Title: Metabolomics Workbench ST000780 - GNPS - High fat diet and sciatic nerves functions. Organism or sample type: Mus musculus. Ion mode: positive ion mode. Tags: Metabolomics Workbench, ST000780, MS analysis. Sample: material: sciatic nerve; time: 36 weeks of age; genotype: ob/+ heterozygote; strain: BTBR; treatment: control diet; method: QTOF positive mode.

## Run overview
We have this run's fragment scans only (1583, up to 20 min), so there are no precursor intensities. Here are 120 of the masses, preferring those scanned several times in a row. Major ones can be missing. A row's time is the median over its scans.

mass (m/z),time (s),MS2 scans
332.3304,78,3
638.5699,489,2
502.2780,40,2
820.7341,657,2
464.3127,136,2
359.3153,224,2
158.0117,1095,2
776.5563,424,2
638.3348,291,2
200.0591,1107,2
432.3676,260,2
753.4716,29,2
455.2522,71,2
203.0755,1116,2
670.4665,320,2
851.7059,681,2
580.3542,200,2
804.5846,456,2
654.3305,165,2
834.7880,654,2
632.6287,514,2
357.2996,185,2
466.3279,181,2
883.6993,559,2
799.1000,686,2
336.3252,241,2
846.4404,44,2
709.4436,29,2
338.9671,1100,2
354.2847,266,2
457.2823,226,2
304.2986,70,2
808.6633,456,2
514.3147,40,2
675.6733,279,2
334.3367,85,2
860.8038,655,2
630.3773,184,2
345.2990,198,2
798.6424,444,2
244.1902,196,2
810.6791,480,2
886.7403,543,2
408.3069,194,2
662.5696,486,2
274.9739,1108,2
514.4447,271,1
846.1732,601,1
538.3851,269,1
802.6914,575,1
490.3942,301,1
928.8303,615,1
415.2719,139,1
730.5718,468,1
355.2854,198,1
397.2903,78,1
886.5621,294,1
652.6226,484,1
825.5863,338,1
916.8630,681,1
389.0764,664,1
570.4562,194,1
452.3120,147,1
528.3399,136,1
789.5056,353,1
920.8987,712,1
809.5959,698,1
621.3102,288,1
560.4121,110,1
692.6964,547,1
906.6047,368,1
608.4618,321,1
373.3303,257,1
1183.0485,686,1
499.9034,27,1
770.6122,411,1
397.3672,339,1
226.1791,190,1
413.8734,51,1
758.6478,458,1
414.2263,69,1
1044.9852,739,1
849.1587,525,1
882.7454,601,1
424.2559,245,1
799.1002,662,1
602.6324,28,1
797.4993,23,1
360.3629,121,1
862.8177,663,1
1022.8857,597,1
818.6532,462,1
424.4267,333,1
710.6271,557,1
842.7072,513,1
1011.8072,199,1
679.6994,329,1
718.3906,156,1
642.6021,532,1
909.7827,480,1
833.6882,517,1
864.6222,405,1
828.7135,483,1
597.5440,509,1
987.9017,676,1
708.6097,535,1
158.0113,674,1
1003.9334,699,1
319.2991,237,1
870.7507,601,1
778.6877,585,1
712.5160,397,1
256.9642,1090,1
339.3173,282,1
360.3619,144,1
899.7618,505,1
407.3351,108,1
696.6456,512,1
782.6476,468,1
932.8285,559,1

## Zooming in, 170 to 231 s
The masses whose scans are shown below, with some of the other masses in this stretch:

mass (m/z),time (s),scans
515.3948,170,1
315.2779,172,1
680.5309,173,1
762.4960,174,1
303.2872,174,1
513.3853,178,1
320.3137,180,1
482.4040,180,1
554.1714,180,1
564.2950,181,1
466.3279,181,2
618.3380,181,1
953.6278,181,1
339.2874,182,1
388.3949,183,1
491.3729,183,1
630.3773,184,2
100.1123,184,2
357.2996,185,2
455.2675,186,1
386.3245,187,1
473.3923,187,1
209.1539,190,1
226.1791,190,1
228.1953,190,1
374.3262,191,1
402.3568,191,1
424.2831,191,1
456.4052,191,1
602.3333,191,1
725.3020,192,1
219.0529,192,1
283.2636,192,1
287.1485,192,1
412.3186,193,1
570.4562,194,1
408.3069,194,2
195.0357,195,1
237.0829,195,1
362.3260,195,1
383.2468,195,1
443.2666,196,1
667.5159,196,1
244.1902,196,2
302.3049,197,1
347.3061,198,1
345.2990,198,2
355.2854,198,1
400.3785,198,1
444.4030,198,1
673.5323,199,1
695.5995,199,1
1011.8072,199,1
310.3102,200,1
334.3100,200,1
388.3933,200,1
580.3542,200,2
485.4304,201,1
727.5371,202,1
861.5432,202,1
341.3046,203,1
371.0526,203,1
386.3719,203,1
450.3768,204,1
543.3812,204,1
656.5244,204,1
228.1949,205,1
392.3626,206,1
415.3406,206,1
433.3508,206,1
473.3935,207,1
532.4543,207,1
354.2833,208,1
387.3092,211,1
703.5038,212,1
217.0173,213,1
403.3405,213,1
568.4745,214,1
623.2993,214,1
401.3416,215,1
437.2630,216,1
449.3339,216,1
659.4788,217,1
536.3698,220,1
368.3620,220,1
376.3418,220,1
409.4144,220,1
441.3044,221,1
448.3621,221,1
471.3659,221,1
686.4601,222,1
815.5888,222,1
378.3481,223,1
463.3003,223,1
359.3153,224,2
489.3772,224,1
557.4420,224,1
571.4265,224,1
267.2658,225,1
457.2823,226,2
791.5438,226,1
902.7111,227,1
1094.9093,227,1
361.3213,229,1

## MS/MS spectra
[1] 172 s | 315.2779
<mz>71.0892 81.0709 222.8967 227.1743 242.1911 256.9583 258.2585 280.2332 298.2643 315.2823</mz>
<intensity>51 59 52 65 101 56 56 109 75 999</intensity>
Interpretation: Fragments with one fitting formula: 81.0709 C6H9+.

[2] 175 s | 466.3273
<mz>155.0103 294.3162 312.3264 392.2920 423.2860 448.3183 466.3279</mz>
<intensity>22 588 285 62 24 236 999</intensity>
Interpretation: Ion C23H49NO6P+, likely [M+H]+ of C23H48NO6P; structure open. Estimated probability 0.98.
Peak formulas, by exact mass: 466.3279: C23H49NO6P+ precursor | 448.3183: C23H47NO5P+ (H2O lost) | 423.2860: C21H44O6P+ (C2H5N lost) | 392.2920: C20H43NO4P+ (C3H6O2 lost) | 312.3264: C20H42NO+ | 294.3162: C20H40N+

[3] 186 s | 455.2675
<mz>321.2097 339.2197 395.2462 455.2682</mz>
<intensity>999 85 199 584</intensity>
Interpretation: Candidate ion formulas, none certain: C21H45O6P2+ 0.16.

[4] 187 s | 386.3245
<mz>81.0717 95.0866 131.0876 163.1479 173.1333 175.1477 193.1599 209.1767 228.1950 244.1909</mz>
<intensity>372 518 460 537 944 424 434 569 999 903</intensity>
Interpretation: Tentative composition C22H44NO4+. This scan alone may not settle the call. Estimated probability 0.76.
Peak formulas, by exact mass: 244.1909: C13H26NO3+ | 228.1950: C13H26NO2+ | 193.1599: C13H21O+ | 175.1477: C13H19+ | 173.1333: C13H17+ | 163.1479: C12H19+ | 95.0866: C7H11+

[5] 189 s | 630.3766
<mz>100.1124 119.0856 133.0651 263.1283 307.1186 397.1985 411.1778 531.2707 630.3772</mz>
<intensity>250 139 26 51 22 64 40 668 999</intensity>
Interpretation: Fragments with one fitting formula: 119.0856 C9H11+, 100.1124 C6H14N+. Candidate ion formulas, none certain: C39H52NO6+ 0.28; C32H57NO9P+ 0.10.

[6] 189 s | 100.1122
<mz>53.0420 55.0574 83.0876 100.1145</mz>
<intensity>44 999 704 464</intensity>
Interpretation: The ion is C6H14N+.

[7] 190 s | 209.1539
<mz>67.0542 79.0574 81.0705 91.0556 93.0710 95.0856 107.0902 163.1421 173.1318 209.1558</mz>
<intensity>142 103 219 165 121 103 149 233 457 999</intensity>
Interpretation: Fragments with one fitting formula: 95.0856 C7H11+, 93.0710 C7H9+, 81.0705 C6H9+, 67.0542 C5H7+.

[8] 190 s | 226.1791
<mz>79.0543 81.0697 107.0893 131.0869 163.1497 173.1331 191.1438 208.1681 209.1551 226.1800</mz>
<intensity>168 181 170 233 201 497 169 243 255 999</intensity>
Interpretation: The ion is C13H24NO2+.

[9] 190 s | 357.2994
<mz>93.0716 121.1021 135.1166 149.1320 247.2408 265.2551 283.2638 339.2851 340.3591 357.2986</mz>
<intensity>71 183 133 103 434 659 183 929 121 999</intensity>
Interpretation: The ion is C21H41O4+. This scan alone may not settle the call.

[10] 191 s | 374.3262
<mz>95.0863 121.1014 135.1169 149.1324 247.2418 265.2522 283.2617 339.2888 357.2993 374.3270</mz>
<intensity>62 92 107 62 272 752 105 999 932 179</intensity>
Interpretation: [M+NH4]+ of MG 18:1, C21H40O4. Estimated probability 0.91.
Peak formulas, by exact mass: 374.3270: C21H44NO4+ precursor | 357.2993: C21H41O4+ (NH3 lost) | 339.2888: C21H39O3+ (H2O + NH3 lost) | 283.2617: C18H35O2+ (C3H9NO2 lost) | 265.2522: C18H33O+ | 247.2418: C18H31+ | 149.1324: C11H17+ | 135.1169: C10H15+ | 121.1014: C9H13+ | 95.0863: C7H11+

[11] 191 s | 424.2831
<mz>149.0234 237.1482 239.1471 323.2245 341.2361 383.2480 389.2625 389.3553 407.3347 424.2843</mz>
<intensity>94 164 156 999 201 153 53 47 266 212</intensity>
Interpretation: Candidate ion formulas, none certain: C27H38NO3+ 0.57. If right, neutral C27H37NO3, [M+H]+. Under C27H38NO3+: fragments: 237.1482 C14H21O3+, 149.0234 C8H5O3+.

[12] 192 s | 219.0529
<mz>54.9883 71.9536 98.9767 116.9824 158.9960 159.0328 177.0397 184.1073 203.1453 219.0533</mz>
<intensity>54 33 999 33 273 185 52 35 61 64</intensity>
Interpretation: Reads as metal adduct ion. Estimated probability 0.60.

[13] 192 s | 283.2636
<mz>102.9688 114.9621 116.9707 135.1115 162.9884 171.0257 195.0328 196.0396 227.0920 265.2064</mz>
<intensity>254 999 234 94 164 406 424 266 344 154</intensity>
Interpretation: Tentative composition C18H35O2+. This scan alone may not settle the call. Some main peaks are unassigned, so the spectrum may be mixed.

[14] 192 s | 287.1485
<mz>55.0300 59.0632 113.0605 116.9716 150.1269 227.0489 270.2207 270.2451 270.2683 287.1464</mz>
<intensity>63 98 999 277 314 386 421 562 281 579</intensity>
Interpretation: Fragments with one fitting formula: 113.0605 C6H9O2+, 55.0300 C2H3N2+.

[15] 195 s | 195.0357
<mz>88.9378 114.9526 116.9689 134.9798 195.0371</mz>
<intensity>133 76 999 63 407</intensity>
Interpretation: Reads as inorganic or metal-containing ion. Estimated probability 0.80.

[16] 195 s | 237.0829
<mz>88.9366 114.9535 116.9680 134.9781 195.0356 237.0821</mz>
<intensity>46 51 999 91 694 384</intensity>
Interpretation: Reads as inorganic or metal-containing ion. Estimated probability 0.93.

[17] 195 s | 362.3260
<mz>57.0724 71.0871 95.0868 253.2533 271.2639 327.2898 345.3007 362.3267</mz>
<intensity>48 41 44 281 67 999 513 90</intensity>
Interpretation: Likely the lipid MG 17:0 (C20H40O4, [M+NH4]+). Estimated probability 0.83.
Peak formulas, by exact mass: 362.3267: C20H44NO4+ precursor | 345.3007: C20H41O4+ (NH3 lost) | 327.2898: C20H39O3+ (H2O + NH3 lost) | 271.2639: C17H35O2+ (C3H9NO2 lost) | 253.2533: C17H33O+

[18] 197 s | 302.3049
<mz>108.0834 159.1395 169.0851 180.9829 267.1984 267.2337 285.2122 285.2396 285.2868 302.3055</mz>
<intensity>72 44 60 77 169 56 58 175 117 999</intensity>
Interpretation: Tentative composition C18H40NO2+. This scan alone may not settle the call.

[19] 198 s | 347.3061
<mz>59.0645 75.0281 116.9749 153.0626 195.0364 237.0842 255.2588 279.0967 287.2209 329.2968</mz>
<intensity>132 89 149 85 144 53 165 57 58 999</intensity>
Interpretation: Mass differences fit H2O to 329.2968. Candidate ion formulas, none certain: C22H39N2O+ 0.52. If right, neutral C22H38N2O, [M+H]+.

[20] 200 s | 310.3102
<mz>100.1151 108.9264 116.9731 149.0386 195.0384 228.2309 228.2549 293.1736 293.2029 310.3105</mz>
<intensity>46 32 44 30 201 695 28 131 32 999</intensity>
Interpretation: Tentatively N-cyclohexyltetradecanamide, CCCCCCCCCCCCCC(=O)NC1CCCCC1 or a related isomer (C20H39NO, [M+H]+). Estimated probability 0.63.
Peak formulas, by exact mass: 310.3105: C20H40NO+ precursor | 228.2309: C14H30NO+ (C6H10 lost)

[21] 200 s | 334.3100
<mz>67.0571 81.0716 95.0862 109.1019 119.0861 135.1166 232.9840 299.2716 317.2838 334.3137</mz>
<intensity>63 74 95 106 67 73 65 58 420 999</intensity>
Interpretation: Mass differences fit NH3 to 317.2838. Candidate ion formulas, none certain: C22H40NO+ 0.89. If right, neutral C22H39NO, [M+H]+. Under C22H40NO+: assigned ions: 317.2838 C22H37O+, 299.2716 C22H35+, 135.1166 C10H15+, 119.0861 C9H11+, 109.1019 C8H13+, 95.0862 C7H11+.

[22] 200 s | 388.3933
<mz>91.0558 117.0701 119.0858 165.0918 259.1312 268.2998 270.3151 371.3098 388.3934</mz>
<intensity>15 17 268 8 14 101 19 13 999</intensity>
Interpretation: Ion C27H50N+, likely [M]+ of C27H50N; structure open. Estimated probability 0.82. Likely class: Benzene and substituted derivatives.
Chance of each structure for C27H50N [M]+: 0.46 (4-ethylphenyl)methyl-hexadecyl-dimethylazanium, CCCCCCCCCCCCCCCC[N+](C)(C)Cc1ccc(CC)cc1 | 0.54 none of these
Peak formulas, by exact mass: 388.3934: C27H50N+ precursor | 270.3151: C18H40N+ | 268.2998: C18H38N+ | 119.0858: C9H11+ | 117.0701: C9H9+

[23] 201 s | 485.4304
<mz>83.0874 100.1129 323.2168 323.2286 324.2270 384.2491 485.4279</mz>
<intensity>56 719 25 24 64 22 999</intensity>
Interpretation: Fragments with one fitting formula: 100.1129 C6H14N+. Candidate ion formulas, none certain: C28H57N2O4+ 0.24.

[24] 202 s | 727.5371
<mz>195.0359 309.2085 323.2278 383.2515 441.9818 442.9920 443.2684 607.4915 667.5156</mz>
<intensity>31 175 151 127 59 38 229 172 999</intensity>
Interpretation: Candidate ion formulas, none certain: C39H75N4O6S+ 0.10.

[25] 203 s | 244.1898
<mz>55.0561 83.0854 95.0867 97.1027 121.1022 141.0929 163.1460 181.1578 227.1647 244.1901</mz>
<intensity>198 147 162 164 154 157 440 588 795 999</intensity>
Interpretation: The ion is C13H26NO3+. This scan alone may not settle the call. Estimated probability 0.95.
Peak formulas, by exact mass: 244.1901: C13H26NO3+ precursor | 227.1647: C13H23O3+ (NH3 lost) | 181.1578: C12H21O+ (CH5NO2 lost) | 121.1022: C9H13+ | 95.0867: C7H11+ | 83.0854: C6H11+

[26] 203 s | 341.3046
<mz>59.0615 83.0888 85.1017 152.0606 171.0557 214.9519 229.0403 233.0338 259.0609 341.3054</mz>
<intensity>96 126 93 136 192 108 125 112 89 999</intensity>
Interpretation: Fragments with one fitting formula: 85.1017 C6H13+, 59.0615 C2H7N2+.

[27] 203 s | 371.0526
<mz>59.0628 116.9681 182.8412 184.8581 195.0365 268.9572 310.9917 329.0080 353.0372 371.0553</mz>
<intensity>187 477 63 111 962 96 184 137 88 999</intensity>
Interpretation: Reads as metal adduct ion. Estimated probability 0.78.

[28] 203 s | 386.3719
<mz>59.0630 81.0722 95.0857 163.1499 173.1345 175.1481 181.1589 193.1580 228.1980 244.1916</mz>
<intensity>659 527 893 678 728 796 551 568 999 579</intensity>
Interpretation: Fragments with one fitting formula: 95.0857 C7H11+.

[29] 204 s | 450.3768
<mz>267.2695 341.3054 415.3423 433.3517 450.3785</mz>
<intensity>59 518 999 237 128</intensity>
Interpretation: Tentatively 3-(2,3-Dihydroxypropoxy)-2-hydroxypropyl stearate, CCCCCCCCCCCCCCCCCC(=O)OCC(O)COCC(O)CO or a related isomer (C24H48O6, [M+NH4]+). Estimated probability 0.65.
Peak formulas, by exact mass: 450.3785: C24H52NO6+ precursor | 433.3517: C24H49O6+ (NH3 lost) | 415.3423: C24H47O5+ (H2O + NH3 lost) | 341.3054: C21H41O3+

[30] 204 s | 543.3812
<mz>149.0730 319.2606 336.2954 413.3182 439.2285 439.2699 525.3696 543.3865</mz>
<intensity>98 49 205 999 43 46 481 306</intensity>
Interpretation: Ion C29H55N2O5S+, likely [M+H]+ of C29H54N2O5S; structure open. Estimated probability 0.94. Likely class: Fatty Acyls.
Chance of each structure for C29H54N2O5S [M+H]+: 0.17 CCCCCCCCC=CCCCCCCCC(=O)SCCNC(=O)CCNC(=O)C(O)C(C)(C)CO (in silico) | 0.83 none of these
Peak formulas, by exact mass: 543.3865: C29H55N2O5S+ precursor | 525.3696: C29H53N2O4S+ (H2O lost) | 319.2606: C16H35N2O4+

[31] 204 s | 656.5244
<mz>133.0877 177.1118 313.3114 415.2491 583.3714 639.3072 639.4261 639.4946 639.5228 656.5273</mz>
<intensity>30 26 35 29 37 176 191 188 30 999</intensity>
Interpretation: Tentative composition C34H74NO10+. The call may need more than this one scan.

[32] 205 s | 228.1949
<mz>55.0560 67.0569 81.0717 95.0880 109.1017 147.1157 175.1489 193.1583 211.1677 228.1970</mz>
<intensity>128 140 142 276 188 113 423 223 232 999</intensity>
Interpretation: The ion is C13H26NO2+. This scan alone may not settle the call.

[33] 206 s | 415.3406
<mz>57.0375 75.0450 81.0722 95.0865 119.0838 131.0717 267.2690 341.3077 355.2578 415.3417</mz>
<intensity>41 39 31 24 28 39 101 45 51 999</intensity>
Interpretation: Tentative composition C24H47O5+. This scan alone may not settle the call.

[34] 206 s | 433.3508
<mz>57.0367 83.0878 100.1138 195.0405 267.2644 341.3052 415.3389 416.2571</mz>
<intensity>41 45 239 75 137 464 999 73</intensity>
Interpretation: Elutes with scan 29, and together they fit one molecule, C24H48O6, as [M+NH4]+ there and [M+H]+ here. So this ion is probably C24H49O6+.

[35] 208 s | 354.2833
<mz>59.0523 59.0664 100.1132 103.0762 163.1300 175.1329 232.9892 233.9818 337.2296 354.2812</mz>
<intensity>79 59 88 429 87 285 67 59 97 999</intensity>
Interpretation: Fragments with one fitting formula: 103.0762 C5H11O2+, 100.1132 C6H14N+.

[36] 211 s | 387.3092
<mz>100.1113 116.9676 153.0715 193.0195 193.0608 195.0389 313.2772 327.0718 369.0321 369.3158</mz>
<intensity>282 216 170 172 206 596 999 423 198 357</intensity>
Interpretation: Fragments with one fitting formula: 100.1113 C6H14N+.

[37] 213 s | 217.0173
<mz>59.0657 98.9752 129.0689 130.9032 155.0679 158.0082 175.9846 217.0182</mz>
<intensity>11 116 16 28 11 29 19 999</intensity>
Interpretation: Reads as iron adduct ion (FeC10H11NO+). Estimated probability 0.55.

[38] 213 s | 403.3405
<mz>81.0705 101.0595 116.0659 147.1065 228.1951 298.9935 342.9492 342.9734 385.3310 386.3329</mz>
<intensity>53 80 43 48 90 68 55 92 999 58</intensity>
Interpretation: Tentative composition C23H47O5+. Estimated probability 0.72.
Chance of each structure for C23H46O5 [M+H]+: 0.28 [2-hydroxy-3-(2-hydroxyethoxy)propyl] octadecanoate, CCCCCCCCCCCCCCCCCC(=O)OCC(O)COCCO | 0.08 1,3-bis(1-hydroxydecoxy)propan-2-one, CCCCCCCCCC(O)OCC(=O)COC(O)CCCCCCCCC | 0.05 [3-hydroxy-2,2-bis(hydroxymethyl)propyl] octadecanoate, CCCCCCCCCCCCCCCCCC(=O)OCC(CO)(CO)CO | 0.03 1,3-dihydroxy-2,2-bis(hydroxymethyl)henicosan-4-one, CCCCCCCCCCCCCCCCCC(=O)C(O)C(CO)(CO)CO | 0.56 none of these
Peak formulas, by exact mass: 385.3310: C23H45O4+ (H2O lost) | 101.0595: C5H9O2+ | 81.0705: C6H9+

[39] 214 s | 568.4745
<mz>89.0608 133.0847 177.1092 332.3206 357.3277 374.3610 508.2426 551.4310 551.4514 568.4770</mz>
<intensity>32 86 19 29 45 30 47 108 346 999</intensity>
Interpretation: Tentatively CCCCCCCCCCCCCCCCOCCOCCOCCOCCOCCOCCOCCO or a related isomer (C30H62O8, [M+NH4]+). This scan alone may not settle the call. Estimated probability 0.61.
Peak formulas, by exact mass: 568.4770: C30H66NO8+ precursor | 551.4514: C30H63O8+ (NH3 lost) | 374.3610: C22H48NO3+

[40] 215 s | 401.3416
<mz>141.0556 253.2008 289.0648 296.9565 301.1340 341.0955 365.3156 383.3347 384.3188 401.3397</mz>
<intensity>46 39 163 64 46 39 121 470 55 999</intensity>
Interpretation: Ion C27H45O2+, likely [M+H]+ of C27H44O2; structure open.

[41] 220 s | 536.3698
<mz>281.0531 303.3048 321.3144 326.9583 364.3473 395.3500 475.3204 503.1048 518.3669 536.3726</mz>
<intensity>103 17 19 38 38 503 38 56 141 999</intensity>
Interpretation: Level 3: LPE 22:1 | C27H54NO7P | [M+H]+. Double-bond position and branching are not determined.
Peak formulas, by exact mass: 536.3726: C27H55NO7P+ precursor | 475.3204: C25H48O6P+ (C2H7NO lost) | 395.3500: C25H47O3+

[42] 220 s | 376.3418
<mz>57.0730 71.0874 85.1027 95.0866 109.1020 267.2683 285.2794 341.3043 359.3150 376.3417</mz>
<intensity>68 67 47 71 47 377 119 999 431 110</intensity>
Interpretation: Ion C21H46NO4+, likely [M+NH4]+ of C21H42O4; structure open. Estimated probability 1.00.
Peak formulas, by exact mass: 376.3417: C21H46NO4+ precursor | 359.3150: C21H43O4+ (NH3 lost) | 341.3043: C21H41O3+ (H2O + NH3 lost) | 285.2794: C18H37O2+ (C3H9NO2 lost) | 267.2683: C18H35O+ | 109.1020: C8H13+ | 95.0866: C7H11+

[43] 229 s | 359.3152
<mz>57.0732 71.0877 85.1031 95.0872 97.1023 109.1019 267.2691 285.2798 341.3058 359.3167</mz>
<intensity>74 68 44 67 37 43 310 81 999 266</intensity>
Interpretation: Elutes with scan 42, and the two masses fit one molecule, C21H42O4, as [M+NH4]+ there and [M+H]+ here. Level 3: C21H42O4 | [M+H]+ | MG 18:0 or isomer. The spectrum gives chain length, not branching or attachment site.
Peak formulas, by exact mass: 359.3167: C21H43O4+ precursor | 341.3058: C21H41O3+ (H2O lost) | 285.2798: C18H37O2+ (C3H6O2 lost) | 267.2691: C18H35O+ (C3H8O3 lost) | 109.1019: C8H13+ | 97.1023: C7H13+

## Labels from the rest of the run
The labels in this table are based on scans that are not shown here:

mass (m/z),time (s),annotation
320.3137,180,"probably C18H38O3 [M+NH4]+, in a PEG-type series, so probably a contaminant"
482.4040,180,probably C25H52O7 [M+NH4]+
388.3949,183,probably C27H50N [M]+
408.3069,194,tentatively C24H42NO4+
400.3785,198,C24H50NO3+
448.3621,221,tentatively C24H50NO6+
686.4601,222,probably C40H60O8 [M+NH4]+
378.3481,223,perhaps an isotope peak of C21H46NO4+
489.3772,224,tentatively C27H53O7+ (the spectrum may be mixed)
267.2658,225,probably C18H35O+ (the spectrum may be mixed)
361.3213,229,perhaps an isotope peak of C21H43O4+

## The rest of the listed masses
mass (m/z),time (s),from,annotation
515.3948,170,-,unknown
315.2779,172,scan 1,unknown
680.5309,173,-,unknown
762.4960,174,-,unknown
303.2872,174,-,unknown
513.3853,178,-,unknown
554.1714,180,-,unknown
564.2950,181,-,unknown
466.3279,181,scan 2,probably C23H48NO6P [M+H]+
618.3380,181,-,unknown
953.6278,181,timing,probably [2M+Na]+ of the molecule that gives 466.3279 (C23H48NO6P)
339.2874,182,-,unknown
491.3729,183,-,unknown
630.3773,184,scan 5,unknown
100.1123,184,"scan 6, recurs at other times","probably C6H14N+ (perhaps background, or a peak's tail)"
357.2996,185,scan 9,probably C21H41O4+
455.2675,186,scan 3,unknown
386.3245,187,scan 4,tentatively C22H44NO4+
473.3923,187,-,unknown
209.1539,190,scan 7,unknown
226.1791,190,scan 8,probably C13H24NO2+
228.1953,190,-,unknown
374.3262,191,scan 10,"MG 18:1, C21H40O4 [M+NH4]+"
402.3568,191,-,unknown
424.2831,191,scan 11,unknown
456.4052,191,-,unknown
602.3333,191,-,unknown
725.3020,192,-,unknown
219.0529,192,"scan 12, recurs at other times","probably a metal adduct ion (perhaps background, or a peak's tail)"
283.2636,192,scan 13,tentatively C18H35O2+ (the spectrum may be mixed)
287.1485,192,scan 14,unknown
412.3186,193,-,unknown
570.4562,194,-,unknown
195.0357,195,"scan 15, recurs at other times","probably an inorganic or metal-containing ion (perhaps background, or a peak's tail)"
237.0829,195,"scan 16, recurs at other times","probably an inorganic or metal-containing ion (perhaps background, or a peak's tail)"
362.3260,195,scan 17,"likely MG 17:0, C20H40O4 [M+NH4]+"
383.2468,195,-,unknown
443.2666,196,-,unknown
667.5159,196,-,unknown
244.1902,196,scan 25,probably C13H26NO3+
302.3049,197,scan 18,tentatively C18H40NO2+
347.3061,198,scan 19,unknown
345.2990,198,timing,probably [M+H]+ of the molecule that gives 362.3260 (likely MG 17:0)
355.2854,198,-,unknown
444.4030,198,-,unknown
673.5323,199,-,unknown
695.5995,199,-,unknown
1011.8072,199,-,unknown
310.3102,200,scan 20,"tentatively N-cyclohexyltetradecanamide or an isomer, C20H39NO [M+H]+, usually a lab contaminant"
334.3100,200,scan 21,unknown
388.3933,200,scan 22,probably C27H50N [M]+
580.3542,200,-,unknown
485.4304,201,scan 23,unknown
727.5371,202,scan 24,unknown
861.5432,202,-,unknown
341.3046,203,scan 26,unknown
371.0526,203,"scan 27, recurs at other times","probably a metal adduct ion (perhaps background, or a peak's tail)"
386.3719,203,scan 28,unknown
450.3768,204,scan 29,"tentatively 3-(2,3-Dihydroxypropoxy)-2-hydroxypropyl stearate or an isomer, C24H48O6 [M+NH4]+, usually a lab contaminant"
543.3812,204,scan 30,probably C29H54N2O5S [M+H]+
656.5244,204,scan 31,tentatively C34H74NO10+
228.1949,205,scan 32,probably C13H26NO2+
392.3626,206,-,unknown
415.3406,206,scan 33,tentatively C24H47O5+
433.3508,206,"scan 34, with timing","probably [M+H]+ of the molecule that gives 450.3768 (C24H48O6), usually a lab contaminant"
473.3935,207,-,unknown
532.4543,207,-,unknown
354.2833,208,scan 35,unknown
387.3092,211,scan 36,unknown
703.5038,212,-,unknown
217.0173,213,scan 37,probably an iron adduct ion
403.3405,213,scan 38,tentatively C23H47O5+
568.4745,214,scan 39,"tentatively CCCCCCCCCCCCCCCCOCCOCCOCCOCCOCCOCCOCCO or an isomer, C30H62O8 [M+NH4]+, usually a lab contaminant"
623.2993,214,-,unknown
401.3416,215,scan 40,probably C27H44O2 [M+H]+
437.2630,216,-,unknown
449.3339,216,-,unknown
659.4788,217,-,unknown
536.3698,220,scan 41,"LPE 22:1, C27H54NO7P [M+H]+"
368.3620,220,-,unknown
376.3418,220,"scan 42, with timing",probably [M+NH4]+ of the molecule that gives 359.3153 (tentatively MG 18:0 or an isomer)
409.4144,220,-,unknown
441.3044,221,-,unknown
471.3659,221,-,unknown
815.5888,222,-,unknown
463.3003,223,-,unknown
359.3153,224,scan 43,"tentatively MG 18:0 or an isomer, C21H42O4 [M+H]+"
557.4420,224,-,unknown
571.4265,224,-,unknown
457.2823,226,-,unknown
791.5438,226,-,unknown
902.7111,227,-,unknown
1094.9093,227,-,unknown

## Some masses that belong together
- At 181 s, 2 masses probably come from one molecule, C23H48NO6P: 466.3279 [M+H]+ and 953.6278 [2M+Na]+.
- At 195 s, 2 masses probably come from one molecule, likely MG 17:0 (C20H40O4): 362.3260 [M+NH4]+ and 345.2990 [M+H]+.
- At 204 s, 2 masses probably come from one molecule, tentatively 3-(2,3-Dihydroxypropoxy)-2-hydroxypropyl stearate or an isomer (C24H48O6), usually a lab contaminant: 450.3768 [M+NH4]+ and 433.3508 [M+H]+.
- At 224 s, 2 masses probably come from one molecule, tentatively MG 18:0 or an isomer (C21H42O4): 359.3153 [M+H]+ and 376.3418 [M+NH4]+.